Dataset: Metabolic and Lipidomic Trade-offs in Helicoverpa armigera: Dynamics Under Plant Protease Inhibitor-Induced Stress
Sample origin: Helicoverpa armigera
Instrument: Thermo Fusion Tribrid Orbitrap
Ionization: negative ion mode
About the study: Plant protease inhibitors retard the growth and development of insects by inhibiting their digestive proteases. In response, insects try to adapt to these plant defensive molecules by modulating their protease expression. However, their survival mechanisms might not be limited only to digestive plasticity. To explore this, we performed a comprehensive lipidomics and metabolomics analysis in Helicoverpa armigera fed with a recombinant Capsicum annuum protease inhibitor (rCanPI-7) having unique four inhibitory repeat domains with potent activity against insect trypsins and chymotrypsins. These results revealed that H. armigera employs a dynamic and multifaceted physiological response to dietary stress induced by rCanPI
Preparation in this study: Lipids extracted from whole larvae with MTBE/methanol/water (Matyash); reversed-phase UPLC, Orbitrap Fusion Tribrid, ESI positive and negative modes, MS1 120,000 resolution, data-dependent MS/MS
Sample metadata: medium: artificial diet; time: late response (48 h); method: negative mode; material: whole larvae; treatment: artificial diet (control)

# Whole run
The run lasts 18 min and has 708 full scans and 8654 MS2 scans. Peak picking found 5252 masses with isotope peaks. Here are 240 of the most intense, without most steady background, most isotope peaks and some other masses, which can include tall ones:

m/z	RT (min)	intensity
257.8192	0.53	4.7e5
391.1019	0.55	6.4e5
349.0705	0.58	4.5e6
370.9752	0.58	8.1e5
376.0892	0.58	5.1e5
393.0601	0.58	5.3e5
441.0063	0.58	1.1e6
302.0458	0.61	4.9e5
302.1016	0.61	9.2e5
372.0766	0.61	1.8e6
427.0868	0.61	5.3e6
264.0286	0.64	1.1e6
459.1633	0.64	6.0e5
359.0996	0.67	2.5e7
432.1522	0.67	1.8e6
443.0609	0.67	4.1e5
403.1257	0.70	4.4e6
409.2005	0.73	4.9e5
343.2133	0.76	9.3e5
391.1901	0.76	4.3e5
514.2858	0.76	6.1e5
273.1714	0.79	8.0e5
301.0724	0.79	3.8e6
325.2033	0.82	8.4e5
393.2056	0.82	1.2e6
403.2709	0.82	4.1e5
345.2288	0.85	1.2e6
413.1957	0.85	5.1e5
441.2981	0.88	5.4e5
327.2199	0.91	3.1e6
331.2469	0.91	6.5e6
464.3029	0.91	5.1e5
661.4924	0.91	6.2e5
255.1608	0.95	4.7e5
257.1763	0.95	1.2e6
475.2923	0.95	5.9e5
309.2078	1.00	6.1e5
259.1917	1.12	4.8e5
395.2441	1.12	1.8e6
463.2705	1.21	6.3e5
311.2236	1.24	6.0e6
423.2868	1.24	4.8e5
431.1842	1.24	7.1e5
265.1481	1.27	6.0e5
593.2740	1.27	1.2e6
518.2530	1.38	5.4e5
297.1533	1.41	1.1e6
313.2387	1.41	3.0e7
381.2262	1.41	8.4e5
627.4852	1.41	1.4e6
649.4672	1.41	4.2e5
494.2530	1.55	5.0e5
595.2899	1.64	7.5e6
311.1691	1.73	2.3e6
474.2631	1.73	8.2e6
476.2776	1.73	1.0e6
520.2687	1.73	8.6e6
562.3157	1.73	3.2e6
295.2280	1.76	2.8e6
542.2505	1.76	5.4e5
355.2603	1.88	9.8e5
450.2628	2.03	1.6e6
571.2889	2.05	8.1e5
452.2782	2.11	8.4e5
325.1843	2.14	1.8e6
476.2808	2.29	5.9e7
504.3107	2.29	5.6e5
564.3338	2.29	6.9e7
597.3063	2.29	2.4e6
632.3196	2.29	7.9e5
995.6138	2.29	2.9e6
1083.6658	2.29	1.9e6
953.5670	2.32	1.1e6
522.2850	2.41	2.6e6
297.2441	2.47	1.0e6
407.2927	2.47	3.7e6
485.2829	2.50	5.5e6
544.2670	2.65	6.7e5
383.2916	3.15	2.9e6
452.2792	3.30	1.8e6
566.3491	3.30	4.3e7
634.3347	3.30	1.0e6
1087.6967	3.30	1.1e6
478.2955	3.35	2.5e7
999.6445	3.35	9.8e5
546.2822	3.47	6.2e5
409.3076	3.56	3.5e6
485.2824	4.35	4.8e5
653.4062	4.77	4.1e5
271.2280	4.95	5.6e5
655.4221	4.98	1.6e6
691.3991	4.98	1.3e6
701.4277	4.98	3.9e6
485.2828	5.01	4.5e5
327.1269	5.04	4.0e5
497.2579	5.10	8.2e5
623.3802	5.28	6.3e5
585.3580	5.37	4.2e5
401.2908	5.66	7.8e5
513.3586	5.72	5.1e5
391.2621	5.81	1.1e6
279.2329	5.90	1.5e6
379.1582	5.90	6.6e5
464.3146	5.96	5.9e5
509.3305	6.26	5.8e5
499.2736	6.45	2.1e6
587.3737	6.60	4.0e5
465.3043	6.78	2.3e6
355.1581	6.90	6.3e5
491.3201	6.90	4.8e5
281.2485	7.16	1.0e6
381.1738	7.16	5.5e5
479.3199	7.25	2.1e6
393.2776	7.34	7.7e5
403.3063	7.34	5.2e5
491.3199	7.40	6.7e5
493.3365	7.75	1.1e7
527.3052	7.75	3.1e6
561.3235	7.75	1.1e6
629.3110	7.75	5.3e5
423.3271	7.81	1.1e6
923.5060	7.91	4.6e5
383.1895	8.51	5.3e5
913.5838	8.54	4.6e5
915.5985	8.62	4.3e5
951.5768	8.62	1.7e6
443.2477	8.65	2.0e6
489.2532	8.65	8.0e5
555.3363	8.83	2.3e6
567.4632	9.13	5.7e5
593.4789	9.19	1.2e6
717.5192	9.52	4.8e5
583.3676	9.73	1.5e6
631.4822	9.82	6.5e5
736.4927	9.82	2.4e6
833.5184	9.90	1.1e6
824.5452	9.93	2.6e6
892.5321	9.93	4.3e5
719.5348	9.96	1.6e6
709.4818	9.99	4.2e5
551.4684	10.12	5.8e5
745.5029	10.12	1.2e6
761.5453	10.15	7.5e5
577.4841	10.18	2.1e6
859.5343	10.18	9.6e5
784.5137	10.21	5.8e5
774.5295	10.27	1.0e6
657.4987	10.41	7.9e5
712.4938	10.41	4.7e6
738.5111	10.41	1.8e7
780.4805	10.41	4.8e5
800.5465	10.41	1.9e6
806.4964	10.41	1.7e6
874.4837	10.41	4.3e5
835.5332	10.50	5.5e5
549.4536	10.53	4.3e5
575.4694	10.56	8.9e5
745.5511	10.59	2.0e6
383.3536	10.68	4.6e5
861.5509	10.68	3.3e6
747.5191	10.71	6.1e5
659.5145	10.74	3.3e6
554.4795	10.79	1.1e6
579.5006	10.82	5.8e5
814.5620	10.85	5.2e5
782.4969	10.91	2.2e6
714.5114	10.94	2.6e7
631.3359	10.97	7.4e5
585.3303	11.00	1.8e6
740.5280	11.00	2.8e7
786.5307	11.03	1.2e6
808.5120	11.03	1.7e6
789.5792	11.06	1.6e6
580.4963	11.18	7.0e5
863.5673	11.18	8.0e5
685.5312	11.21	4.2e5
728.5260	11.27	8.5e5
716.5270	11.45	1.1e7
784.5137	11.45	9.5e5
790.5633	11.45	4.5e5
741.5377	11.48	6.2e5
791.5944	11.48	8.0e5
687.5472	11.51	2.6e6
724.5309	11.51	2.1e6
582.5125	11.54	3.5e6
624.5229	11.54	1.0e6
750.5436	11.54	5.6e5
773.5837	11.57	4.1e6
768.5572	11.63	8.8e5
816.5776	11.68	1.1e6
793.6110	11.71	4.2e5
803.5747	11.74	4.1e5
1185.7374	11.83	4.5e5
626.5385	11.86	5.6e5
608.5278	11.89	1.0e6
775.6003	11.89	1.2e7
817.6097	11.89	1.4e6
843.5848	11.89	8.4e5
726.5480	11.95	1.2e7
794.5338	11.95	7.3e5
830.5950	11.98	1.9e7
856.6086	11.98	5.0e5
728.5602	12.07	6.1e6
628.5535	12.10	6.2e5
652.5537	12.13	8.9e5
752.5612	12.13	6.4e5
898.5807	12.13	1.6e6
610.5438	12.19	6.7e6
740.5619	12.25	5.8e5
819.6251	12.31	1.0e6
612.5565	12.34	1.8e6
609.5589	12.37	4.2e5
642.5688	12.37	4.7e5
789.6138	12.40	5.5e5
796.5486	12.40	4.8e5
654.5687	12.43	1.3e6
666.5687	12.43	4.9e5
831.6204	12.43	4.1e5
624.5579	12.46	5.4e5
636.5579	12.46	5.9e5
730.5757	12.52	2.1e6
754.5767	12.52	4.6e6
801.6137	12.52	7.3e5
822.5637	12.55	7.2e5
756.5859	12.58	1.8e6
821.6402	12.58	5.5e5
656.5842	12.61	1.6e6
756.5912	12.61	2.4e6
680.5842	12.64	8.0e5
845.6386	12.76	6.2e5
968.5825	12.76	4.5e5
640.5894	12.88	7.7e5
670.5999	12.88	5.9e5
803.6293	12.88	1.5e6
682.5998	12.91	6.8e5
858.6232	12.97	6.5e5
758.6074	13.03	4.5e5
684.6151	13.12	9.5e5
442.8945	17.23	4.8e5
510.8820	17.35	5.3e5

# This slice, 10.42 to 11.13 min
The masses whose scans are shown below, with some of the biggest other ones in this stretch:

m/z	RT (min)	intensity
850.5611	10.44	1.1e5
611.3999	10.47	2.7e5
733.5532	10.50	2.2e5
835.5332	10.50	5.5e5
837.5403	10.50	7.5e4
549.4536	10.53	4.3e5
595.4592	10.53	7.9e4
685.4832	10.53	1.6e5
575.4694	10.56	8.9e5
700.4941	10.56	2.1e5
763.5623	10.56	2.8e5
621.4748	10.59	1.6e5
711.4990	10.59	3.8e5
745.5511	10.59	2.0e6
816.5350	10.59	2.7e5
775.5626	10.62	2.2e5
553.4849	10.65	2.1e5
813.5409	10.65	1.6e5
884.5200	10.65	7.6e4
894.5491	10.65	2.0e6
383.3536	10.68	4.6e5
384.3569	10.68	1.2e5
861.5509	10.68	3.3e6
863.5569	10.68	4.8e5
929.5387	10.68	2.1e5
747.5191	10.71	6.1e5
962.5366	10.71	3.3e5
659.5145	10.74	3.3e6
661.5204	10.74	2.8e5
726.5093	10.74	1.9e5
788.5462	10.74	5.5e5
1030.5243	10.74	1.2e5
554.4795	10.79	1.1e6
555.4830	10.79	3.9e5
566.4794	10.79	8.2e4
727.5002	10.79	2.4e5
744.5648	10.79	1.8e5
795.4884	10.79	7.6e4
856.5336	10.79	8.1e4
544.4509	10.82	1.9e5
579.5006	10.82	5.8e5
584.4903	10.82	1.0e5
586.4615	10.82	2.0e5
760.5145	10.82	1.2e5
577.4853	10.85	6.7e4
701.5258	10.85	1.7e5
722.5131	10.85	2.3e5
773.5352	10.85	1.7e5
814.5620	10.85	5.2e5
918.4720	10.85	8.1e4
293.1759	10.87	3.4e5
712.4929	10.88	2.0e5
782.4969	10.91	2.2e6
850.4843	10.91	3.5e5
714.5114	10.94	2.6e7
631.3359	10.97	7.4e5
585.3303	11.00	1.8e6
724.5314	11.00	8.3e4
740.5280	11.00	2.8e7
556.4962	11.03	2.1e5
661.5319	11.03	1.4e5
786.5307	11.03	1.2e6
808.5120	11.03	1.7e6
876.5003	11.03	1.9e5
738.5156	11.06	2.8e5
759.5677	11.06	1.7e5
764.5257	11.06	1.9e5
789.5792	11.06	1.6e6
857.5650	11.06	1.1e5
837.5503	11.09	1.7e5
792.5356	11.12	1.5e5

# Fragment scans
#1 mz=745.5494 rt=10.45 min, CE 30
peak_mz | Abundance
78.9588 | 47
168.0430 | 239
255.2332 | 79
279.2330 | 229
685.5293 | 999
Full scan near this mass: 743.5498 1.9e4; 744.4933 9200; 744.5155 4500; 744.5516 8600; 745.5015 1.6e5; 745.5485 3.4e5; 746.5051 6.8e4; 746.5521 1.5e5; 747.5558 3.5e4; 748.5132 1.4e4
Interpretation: [M+HCOO]- of SM 34:2;O2, C39H77N2O6P (rule-based lipid annotation).
Peak formulas, by exact mass: m/z 78.9588 O3P- | m/z 168.0430 C4H11NO4P- | m/z 255.2332 C16H31O2- | m/z 279.2330 C18H31O2- | m/z 685.5293 C38H74N2O6P- loss of C2H4O2

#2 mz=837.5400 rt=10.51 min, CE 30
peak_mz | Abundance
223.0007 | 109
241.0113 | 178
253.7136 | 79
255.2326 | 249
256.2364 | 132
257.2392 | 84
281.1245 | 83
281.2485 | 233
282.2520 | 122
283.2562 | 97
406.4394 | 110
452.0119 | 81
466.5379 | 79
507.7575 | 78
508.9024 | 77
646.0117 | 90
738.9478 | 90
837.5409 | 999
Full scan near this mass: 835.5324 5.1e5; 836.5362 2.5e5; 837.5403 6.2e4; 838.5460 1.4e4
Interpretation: Ion formula probably C43H80O13P-. What was isolated is the M+2 isotope of that ion.

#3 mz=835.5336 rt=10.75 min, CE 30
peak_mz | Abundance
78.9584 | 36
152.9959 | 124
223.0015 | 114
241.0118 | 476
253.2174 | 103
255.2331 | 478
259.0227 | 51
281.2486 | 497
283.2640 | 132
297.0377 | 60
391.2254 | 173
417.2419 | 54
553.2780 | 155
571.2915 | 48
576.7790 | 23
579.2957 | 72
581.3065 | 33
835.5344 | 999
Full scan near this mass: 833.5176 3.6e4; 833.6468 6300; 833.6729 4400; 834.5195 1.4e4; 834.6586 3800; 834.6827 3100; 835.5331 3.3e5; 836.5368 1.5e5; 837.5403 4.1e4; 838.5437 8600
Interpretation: The fragments point to phosphatidylinositol: PI 16:0_18:1, C43H81O13P, [M-H]-.
Peak formulas, by exact mass: m/z 78.9584 O3P- | m/z 152.9959 C3H6O5P- | m/z 223.0015 C6H8O7P- | m/z 241.0118 C6H10O8P- | m/z 253.2174 C16H29O2- | m/z 255.2331 C16H31O2- | m/z 259.0227 C6H12O9P- | m/z 281.2486 C18H33O2- | m/z 283.2640 C18H35O2- | m/z 297.0377 C9H14O9P- | m/z 553.2780 C25H46O11P- | m/z 571.2915 C25H48O12P- | m/z 579.2957 C27H48O11P- | m/z 581.3065 C27H50O11P- | m/z 835.5344 precursor

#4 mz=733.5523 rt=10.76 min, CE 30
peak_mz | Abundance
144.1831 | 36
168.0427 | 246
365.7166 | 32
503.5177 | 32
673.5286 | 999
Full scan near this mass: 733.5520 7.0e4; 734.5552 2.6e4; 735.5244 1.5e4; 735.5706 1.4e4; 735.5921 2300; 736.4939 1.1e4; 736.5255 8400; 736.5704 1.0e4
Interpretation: Fragments are those of a sphingomyelin. Mass fits SM 33:1;O2, C38H77N2O6P, as [M+HCOO]-.
Peak formulas, by exact mass: m/z 168.0427 C4H11NO4P- | m/z 673.5286 C37H74N2O6P- loss of C2H4O2

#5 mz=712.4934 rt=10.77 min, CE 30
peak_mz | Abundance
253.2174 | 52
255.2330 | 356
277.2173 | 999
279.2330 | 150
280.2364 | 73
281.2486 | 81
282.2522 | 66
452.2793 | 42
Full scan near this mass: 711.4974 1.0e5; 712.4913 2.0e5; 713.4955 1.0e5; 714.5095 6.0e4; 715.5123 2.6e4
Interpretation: Lipid: PE 16:0_18:3 (C39H72NO8P, [M-H]-). Chain lengths come from the fragments; sn-positions and double-bond positions are open.
Peak formulas, by exact mass: m/z 253.2174 C16H29O2- | m/z 255.2330 C16H31O2- | m/z 277.2173 C18H29O2- | m/z 279.2330 C18H31O2- | m/z 281.2486 C18H33O2- | m/z 452.2793 C21H43NO7P-

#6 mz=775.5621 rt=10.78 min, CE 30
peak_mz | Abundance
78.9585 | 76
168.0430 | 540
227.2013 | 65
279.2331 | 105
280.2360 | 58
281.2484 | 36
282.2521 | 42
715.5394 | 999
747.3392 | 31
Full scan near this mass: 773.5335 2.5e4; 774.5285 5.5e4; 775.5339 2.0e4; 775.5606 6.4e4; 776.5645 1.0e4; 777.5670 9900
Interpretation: Likely the lipid SM 35:2;O3 (C40H79N2O7P, [M+HCOO]-).
Peak formulas, by exact mass: m/z 78.9585 O3P- | m/z 168.0430 C4H11NO4P- | m/z 227.2013 C14H27O2- | m/z 279.2331 C18H31O2- | m/z 715.5394 C39H76N2O7P- loss of C2H4O2

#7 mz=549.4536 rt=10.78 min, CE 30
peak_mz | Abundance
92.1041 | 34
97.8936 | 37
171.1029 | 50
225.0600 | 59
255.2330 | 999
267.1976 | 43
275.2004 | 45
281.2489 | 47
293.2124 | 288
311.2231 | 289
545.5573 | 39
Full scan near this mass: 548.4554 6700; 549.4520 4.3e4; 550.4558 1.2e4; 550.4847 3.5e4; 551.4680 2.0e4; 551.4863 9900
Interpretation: The ion is C34H61O5-. Class: Fatty Acyls.
Peak formulas, by exact mass: m/z 171.1029 C9H15O3- | m/z 255.2330 C16H31O2- | m/z 267.1976 C16H27O3- | m/z 275.2004 C18H27O2- | m/z 281.2489 C18H33O2- | m/z 293.2124 C18H29O3- | m/z 311.2231 C18H31O4-

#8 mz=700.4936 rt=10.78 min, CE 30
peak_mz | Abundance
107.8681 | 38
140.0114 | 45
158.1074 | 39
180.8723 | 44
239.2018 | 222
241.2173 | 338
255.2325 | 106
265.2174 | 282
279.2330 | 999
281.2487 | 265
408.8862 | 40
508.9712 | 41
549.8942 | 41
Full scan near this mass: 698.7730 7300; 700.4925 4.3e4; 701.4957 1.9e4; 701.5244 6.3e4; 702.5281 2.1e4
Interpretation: phosphatidylethanolamine; PE 33:2; C38H72NO8P; [M-H]-.
Peak formulas, by exact mass: m/z 140.0114 C2H7NO4P- | m/z 239.2018 C15H27O2- | m/z 241.2173 C15H29O2- | m/z 255.2325 C16H31O2- | m/z 265.2174 C17H29O2- | m/z 279.2330 C18H31O2- | m/z 281.2487 C18H33O2-

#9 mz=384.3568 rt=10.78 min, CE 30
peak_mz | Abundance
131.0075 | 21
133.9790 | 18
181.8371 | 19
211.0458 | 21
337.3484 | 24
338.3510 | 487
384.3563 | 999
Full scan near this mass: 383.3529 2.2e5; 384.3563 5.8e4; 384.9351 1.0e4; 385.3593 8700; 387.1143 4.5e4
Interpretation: The ion is C24H47O3-. What was isolated is the M+1 isotope of that ion.

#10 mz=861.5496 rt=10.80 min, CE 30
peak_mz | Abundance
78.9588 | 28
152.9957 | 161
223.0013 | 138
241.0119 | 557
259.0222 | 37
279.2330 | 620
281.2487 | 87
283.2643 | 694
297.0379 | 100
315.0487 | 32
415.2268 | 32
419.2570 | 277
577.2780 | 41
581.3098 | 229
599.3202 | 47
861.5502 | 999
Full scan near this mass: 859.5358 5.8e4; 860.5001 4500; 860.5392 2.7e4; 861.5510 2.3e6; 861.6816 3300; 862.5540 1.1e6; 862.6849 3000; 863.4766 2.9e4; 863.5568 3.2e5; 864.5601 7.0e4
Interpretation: Fragments are those of a phosphatidylinositol. Mass fits PI 18:0_18:2, C45H83O13P, as [M-H]-. Double-bond positions are not determined.
Peak formulas, by exact mass: m/z 152.9957 C3H6O5P- | m/z 223.0013 C6H8O7P- | m/z 241.0119 C6H10O8P- | m/z 259.0222 C6H12O9P- | m/z 279.2330 C18H31O2- | m/z 281.2487 C18H33O2- | m/z 283.2643 C18H35O2- | m/z 297.0379 C9H14O9P- | m/z 315.0487 C9H16O10P- | m/z 577.2780 C27H46O11P- | m/z 581.3098 C27H50O11P- | m/z 599.3202 C27H52O12P- | m/z 861.5502 precursor

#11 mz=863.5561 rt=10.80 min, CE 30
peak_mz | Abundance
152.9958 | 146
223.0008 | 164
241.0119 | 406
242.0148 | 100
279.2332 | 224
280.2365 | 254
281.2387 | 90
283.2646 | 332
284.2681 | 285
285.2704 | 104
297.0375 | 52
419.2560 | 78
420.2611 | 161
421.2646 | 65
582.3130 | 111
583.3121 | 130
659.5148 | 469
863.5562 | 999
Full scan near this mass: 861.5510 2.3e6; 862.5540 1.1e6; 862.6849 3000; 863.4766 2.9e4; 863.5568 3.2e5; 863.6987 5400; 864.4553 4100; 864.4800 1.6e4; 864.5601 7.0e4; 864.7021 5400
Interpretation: Likely the lipid PI 36:2 (C45H83O13P, [M-H]-). What was isolated is the M+2 isotope of that ion.

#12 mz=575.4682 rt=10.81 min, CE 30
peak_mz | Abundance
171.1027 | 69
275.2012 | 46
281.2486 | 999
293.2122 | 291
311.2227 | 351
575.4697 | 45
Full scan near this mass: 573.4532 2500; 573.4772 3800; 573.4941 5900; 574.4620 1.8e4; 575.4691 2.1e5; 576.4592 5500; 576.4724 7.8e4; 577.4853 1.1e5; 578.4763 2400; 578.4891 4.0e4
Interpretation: Ion formula probably C36H63O5-. Class: Fatty Acyls.
Peak formulas, by exact mass: m/z 171.1027 C9H15O3- | m/z 275.2012 C18H27O2- | m/z 281.2486 C18H33O2- | m/z 293.2122 C18H29O3- | m/z 311.2227 C18H31O4- | m/z 575.4697 precursor

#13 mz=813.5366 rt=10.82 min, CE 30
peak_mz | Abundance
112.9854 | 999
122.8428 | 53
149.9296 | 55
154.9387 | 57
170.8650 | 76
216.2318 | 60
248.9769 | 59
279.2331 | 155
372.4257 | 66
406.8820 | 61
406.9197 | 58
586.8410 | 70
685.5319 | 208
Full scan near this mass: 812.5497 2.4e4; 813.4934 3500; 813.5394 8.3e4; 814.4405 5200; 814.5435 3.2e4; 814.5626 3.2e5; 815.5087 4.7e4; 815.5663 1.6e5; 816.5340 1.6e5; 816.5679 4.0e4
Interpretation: This mass peaks at the same time as that of scan 1, and together they fit one molecule, C39H77N2O6P, as [M+HCOO]- there and [M+HCOO+HCOONa]- here. So this ion is probably C41H79N2NaO10P-.
Peak formulas, by exact mass: m/z 112.9854 C2H2NaO4- | m/z 154.9387 CO7P- | m/z 279.2331 C18H31O2-

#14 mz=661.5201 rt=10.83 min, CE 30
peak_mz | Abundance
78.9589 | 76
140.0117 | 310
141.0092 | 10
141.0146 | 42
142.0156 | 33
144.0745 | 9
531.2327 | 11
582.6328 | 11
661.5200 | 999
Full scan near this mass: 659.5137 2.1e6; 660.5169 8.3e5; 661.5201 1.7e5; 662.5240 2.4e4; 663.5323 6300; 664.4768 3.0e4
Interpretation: Likely the lipid PE-Cer 34:1;O2 (C36H73N2O6P, [M-H]-). What was isolated is the M+2 isotope of that ion.

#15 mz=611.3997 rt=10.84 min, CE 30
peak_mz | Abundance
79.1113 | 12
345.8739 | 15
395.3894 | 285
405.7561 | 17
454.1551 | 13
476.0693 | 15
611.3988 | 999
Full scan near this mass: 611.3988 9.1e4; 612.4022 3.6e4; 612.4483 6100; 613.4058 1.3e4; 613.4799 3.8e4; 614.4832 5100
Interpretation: Tentative formulas, best first: C30H59O12-, score 0.24; C37H55O7-, score 0.08.

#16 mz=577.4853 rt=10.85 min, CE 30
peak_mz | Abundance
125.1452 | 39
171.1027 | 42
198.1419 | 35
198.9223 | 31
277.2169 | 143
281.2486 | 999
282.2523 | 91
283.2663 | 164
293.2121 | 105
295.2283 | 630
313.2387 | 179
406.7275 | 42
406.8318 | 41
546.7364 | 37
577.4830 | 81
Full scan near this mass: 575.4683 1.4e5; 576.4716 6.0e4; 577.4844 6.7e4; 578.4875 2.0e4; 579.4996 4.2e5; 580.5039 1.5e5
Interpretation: The ion is C36H65O5-.
Peak formulas, by exact mass: m/z 171.1027 C9H15O3- | m/z 277.2169 C18H29O2- | m/z 281.2486 C18H33O2- | m/z 293.2121 C18H29O3- | m/z 295.2283 C18H31O3- | m/z 313.2387 C18H33O4- | m/z 577.4830 precursor

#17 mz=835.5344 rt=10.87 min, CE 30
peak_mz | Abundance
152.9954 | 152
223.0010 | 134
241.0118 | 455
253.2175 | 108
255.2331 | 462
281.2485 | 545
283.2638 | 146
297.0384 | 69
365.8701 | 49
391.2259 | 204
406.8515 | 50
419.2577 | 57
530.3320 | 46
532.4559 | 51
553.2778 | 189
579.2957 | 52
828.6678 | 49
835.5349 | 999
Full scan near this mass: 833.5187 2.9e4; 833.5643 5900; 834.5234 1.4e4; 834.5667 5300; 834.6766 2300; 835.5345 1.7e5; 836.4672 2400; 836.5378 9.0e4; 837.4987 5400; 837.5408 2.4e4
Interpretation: [M-H]- of PI 16:0_18:1, C43H81O13P (rule-based lipid annotation).
Peak formulas, by exact mass: m/z 152.9954 C3H6O5P- | m/z 223.0010 C6H8O7P- | m/z 241.0118 C6H10O8P- | m/z 253.2175 C16H29O2- | m/z 255.2331 C16H31O2- | m/z 281.2485 C18H33O2- | m/z 283.2638 C18H35O2- | m/z 297.0384 C9H14O9P- | m/z 553.2778 C25H46O11P- | m/z 579.2957 C27H48O11P- | m/z 835.5349 precursor

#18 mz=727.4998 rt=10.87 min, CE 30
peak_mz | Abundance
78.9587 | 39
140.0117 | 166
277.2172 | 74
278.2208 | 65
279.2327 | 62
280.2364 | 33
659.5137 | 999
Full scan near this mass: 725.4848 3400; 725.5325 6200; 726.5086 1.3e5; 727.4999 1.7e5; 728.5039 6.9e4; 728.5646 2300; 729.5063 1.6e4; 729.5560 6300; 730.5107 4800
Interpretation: A weak lead: PE-Cer 34:1;O2, C36H73N2O6P, [M-H+HCOONa]-. This ion alone may not settle the call.
Peak formulas, by exact mass: m/z 277.2172 C18H29O2- | m/z 279.2327 C18H31O2-

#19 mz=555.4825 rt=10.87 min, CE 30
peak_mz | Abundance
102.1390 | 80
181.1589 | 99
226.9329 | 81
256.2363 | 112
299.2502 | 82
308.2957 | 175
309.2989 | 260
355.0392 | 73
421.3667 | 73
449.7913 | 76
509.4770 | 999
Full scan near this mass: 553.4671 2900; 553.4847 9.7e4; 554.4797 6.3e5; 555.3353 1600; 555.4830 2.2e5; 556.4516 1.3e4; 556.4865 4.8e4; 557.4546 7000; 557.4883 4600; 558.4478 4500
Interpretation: The ion is C33H64NO5-. What was isolated is the M+1 isotope of that ion.

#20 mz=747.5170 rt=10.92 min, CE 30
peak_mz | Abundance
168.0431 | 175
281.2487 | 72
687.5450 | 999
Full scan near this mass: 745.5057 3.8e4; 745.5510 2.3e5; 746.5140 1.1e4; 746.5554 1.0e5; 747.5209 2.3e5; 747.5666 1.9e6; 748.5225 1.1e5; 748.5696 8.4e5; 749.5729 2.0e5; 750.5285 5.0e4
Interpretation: The ion is C40H76O10P-. A better scan would help confirm this. The spectrum may be mixed.

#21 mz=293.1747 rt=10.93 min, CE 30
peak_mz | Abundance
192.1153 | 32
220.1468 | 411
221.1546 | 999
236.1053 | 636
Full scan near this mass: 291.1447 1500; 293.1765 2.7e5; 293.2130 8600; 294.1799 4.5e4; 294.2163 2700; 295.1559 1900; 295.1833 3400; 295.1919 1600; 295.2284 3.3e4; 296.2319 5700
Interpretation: Tentative formulas, best first: C17H25O4-, score 0.66. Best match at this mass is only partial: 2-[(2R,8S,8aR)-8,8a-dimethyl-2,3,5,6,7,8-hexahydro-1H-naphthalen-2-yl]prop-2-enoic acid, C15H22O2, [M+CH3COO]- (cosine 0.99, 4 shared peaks).

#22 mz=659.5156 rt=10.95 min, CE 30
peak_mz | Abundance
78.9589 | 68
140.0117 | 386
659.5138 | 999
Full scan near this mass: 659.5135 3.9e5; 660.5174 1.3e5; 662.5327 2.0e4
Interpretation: Appears at about the same time as scan 18, and the two masses fit one molecule, C36H73N2O6P, as [M-H+HCOONa]- there and [M-H]- here. Likely the lipid PE-Cer 34:1;O2 (C36H73N2O6P, [M-H]-).
Peak formulas, by exact mass: m/z 78.9589 O3P- | m/z 140.0117 C2H7NO4P- | m/z 659.5138 precursor

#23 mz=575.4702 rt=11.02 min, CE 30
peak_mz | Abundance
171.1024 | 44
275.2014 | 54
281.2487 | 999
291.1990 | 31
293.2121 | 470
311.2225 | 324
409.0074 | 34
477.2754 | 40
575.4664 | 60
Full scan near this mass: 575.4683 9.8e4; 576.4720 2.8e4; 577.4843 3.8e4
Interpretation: Ion formula probably C36H63O5-. Class: Fatty Acyls.
Peak formulas, by exact mass: m/z 171.1024 C9H15O3- | m/z 275.2014 C18H27O2- | m/z 281.2487 C18H33O2- | m/z 293.2121 C18H29O3- | m/z 311.2225 C18H31O4- | m/z 575.4664 precursor

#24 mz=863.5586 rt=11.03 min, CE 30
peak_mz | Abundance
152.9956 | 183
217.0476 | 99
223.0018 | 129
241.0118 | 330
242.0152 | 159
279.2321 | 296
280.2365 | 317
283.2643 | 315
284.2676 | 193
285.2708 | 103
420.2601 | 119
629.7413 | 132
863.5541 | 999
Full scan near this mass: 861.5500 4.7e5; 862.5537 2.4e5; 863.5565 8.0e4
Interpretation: Ion formula probably C45H82O13P-. What was isolated is the M+2 isotope of that ion.

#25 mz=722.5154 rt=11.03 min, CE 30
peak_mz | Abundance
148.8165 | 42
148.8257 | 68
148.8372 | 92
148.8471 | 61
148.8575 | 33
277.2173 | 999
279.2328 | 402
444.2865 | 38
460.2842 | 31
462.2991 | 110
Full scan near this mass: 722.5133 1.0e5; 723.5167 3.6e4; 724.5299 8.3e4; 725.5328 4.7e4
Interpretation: Likely the lipid PE O-36:5 (C41H74NO7P, [M-H]-).
Peak formulas, by exact mass: m/z 277.2173 C18H29O2- | m/z 279.2328 C18H31O2- | m/z 462.2991 C23H45NO6P-

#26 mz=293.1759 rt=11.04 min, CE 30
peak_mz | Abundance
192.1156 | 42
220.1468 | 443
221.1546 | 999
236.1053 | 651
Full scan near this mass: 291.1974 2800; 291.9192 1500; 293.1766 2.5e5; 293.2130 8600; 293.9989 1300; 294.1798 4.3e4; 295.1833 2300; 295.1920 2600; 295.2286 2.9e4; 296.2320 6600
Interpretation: Tentative formulas, best first: C17H25O4-, score 0.90. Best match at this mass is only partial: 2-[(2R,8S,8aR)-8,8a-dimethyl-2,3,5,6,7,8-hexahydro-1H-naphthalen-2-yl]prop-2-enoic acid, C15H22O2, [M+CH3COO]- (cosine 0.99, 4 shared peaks).

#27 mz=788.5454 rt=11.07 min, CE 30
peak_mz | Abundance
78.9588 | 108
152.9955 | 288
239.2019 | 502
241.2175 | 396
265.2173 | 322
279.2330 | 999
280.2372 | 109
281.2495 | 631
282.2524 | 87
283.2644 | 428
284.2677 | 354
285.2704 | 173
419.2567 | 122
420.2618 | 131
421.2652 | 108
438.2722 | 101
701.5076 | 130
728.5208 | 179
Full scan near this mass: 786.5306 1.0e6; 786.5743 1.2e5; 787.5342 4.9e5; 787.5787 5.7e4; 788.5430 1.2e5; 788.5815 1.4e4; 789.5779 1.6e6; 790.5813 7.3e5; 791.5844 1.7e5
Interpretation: C42H79NO10P-; most likely C41H78NO8P as [M+HCOO]-. No structure assigned. Class: Glycerophospholipids.
Peak formulas, by exact mass: m/z 78.9588 O3P- | m/z 152.9955 C3H6O5P- | m/z 239.2019 C15H27O2- | m/z 241.2175 C15H29O2- | m/z 265.2173 C17H29O2- | m/z 279.2330 C18H31O2- | m/z 281.2495 C18H33O2- | m/z 283.2644 C18H35O2- | m/z 728.5208 C40H75NO8P- loss of C2H4O2

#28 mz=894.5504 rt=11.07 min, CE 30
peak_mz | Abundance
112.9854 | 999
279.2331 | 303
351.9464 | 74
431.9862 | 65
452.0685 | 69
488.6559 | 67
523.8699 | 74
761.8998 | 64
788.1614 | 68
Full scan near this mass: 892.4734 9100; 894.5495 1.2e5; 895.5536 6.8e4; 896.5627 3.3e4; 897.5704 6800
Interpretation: Ion formula probably C48H81NO12P-. A better scan would help confirm this. Much of the strong signal is not assigned to this ion.

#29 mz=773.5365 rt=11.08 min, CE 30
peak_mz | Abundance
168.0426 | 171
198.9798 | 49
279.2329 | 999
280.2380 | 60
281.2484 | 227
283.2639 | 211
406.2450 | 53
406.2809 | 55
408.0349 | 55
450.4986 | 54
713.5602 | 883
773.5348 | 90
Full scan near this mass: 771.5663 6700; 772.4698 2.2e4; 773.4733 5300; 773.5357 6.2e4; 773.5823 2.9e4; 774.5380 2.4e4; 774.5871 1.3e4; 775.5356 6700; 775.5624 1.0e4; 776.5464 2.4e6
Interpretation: Ion formula probably C42H78O10P-.
Peak formulas, by exact mass: m/z 168.0426 C8H8O4-• | m/z 198.9798 C7H4O5P- | m/z 279.2329 C18H31O2- | m/z 281.2484 C18H33O2- | m/z 283.2639 C18H35O2- | m/z 773.5348 precursor

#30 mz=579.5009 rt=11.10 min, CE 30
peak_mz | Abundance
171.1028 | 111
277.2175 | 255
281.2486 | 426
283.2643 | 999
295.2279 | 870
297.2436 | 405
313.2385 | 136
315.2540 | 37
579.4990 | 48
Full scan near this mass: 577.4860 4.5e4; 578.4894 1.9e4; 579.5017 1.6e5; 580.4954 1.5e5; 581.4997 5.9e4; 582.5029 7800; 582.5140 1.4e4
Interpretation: Ion formula probably C36H67O5-. Class: Fatty Acyls.
Peak formulas, by exact mass: m/z 171.1028 C9H15O3- | m/z 277.2175 C18H29O2- | m/z 281.2486 C18H33O2- | m/z 283.2643 C18H35O2- | m/z 295.2279 C18H31O3- | m/z 297.2436 C18H33O3- | m/z 313.2385 C18H33O4- | m/z 579.4990 precursor

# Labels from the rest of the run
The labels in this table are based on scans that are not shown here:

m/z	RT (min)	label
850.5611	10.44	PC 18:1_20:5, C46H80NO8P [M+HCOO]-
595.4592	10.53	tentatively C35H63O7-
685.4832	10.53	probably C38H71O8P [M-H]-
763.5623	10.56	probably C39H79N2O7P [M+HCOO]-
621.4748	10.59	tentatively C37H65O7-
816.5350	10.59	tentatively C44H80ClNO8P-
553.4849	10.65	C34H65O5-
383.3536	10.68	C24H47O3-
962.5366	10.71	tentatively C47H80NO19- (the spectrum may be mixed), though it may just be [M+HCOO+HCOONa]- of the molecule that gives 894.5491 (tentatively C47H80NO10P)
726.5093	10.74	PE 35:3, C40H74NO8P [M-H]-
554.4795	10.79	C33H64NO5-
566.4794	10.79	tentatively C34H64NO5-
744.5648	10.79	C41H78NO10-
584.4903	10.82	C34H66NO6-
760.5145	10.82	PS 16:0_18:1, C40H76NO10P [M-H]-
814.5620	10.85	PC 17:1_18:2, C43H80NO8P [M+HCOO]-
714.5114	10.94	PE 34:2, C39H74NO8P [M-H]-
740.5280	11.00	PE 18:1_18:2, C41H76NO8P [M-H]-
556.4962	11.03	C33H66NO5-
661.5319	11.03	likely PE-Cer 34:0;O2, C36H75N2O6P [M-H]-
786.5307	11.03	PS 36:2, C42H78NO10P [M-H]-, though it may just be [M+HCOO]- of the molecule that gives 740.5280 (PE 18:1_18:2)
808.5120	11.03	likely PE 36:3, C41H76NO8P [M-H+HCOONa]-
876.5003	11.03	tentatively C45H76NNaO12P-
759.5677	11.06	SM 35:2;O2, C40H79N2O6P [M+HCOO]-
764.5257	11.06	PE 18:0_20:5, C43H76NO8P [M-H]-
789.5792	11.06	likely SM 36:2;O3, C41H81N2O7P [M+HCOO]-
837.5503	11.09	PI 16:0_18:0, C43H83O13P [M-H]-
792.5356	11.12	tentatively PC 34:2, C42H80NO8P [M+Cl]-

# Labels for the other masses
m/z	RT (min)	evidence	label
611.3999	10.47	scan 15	unassigned
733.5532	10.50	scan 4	SM 33:1;O2, C38H77N2O6P [M+HCOO]-
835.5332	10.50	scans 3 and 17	PI 16:0_18:1, C43H81O13P [M-H]-
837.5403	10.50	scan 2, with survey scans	probably an isotope peak of 835.5332
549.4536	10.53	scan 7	C34H61O5-
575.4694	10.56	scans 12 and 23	tentatively C36H63O5-
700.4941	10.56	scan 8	PE 33:2, C38H72NO8P [M-H]-
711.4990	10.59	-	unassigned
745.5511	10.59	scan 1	SM 34:2;O2, C39H77N2O6P [M+HCOO]-
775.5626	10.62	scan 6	likely SM 35:2;O3, C40H79N2O7P [M+HCOO]-
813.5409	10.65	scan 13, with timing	probably [M+HCOO+HCOONa]- of the molecule that gives 745.5511 (SM 34:2;O2)
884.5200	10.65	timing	probably [M+Cl]- of the molecule that gives 894.5491 (tentatively C47H80NO10P)
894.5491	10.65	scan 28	tentatively C48H81NO12P- (the spectrum may be mixed), which with 884.5200 fits [M+HCOO]- of C47H80NO10P
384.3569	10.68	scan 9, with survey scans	probably an isotope peak of 383.3536
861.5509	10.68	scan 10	PI 18:0_18:2, C45H83O13P [M-H]-
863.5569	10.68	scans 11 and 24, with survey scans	probably an isotope peak of 861.5509
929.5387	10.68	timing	probably [M-H+HCOONa]- of the molecule that gives 861.5509 (PI 18:0_18:2)
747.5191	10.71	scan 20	probably C40H76O10P- (the spectrum may be mixed)
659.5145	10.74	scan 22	likely PE-Cer 34:1;O2, C36H73N2O6P [M-H]-
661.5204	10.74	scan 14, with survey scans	probably an isotope peak of 659.5145
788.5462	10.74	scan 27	probably C41H78NO8P [M+HCOO]-
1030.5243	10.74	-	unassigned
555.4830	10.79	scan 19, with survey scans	probably an isotope peak of 554.4795
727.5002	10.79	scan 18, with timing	probably [M-H+HCOONa]- of the molecule that gives 659.5145 (likely PE-Cer 34:1;O2)
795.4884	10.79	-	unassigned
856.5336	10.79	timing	probably [M+HCOO+HCOONa]- of the molecule that gives 788.5462 (C41H78NO8P)
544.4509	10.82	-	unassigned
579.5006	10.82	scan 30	tentatively C36H67O5-
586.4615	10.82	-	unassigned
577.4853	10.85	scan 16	C36H65O5-
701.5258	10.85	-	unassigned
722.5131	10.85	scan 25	likely PE O-36:5, C41H74NO7P [M-H]-
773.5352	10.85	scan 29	tentatively C42H78O10P-
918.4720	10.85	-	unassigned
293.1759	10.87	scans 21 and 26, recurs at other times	unassigned (perhaps background, or a peak's tail)
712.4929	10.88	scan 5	PE 16:0_18:3, C39H72NO8P [M-H]-
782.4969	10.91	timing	probably [M-H+HCOONa]- of the molecule that gives 714.5114 (PE 34:2)
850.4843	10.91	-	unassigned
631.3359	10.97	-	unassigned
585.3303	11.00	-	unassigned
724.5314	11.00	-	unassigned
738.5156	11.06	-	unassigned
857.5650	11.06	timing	probably [M+HCOO+HCOONa]- of the molecule that gives 789.5792 (likely SM 36:2;O3)

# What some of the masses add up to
- At 10.59 min, 2 masses probably come from one molecule, SM 34:2;O2 (C39H77N2O6P): 745.5511 [M+HCOO]- and 813.5409 [M+HCOO+HCOONa]-.
- At 10.65 min, 2 masses probably come from one molecule, C47H80NO10P: 894.5491 [M+HCOO]- and 884.5200 [M+Cl]-.
- At 10.68 min, 2 masses probably come from one molecule, PI 18:0_18:2 (C45H83O13P): 861.5509 [M-H]- and 929.5387 [M-H+HCOONa]-.
- At 10.74 min, 2 masses probably come from one molecule, likely PE-Cer 34:1;O2 (C36H73N2O6P): 659.5145 [M-H]- and 727.5002 [M-H+HCOONa]-.
- At 10.74 min, 2 masses probably come from one molecule, C41H78NO8P: 788.5462 [M+HCOO]- and 856.5336 [M+HCOO+HCOONa]-.
- At 10.94 min, 2 masses probably come from one molecule, PE 34:2 (C39H74NO8P): 714.5114 [M-H]- and 782.4969 [M-H+HCOONa]-.
- At 11.06 min, 2 masses probably come from one molecule, likely SM 36:2;O3 (C41H81N2O7P): 789.5792 [M+HCOO]- and 857.5650 [M+HCOO+HCOONa]-.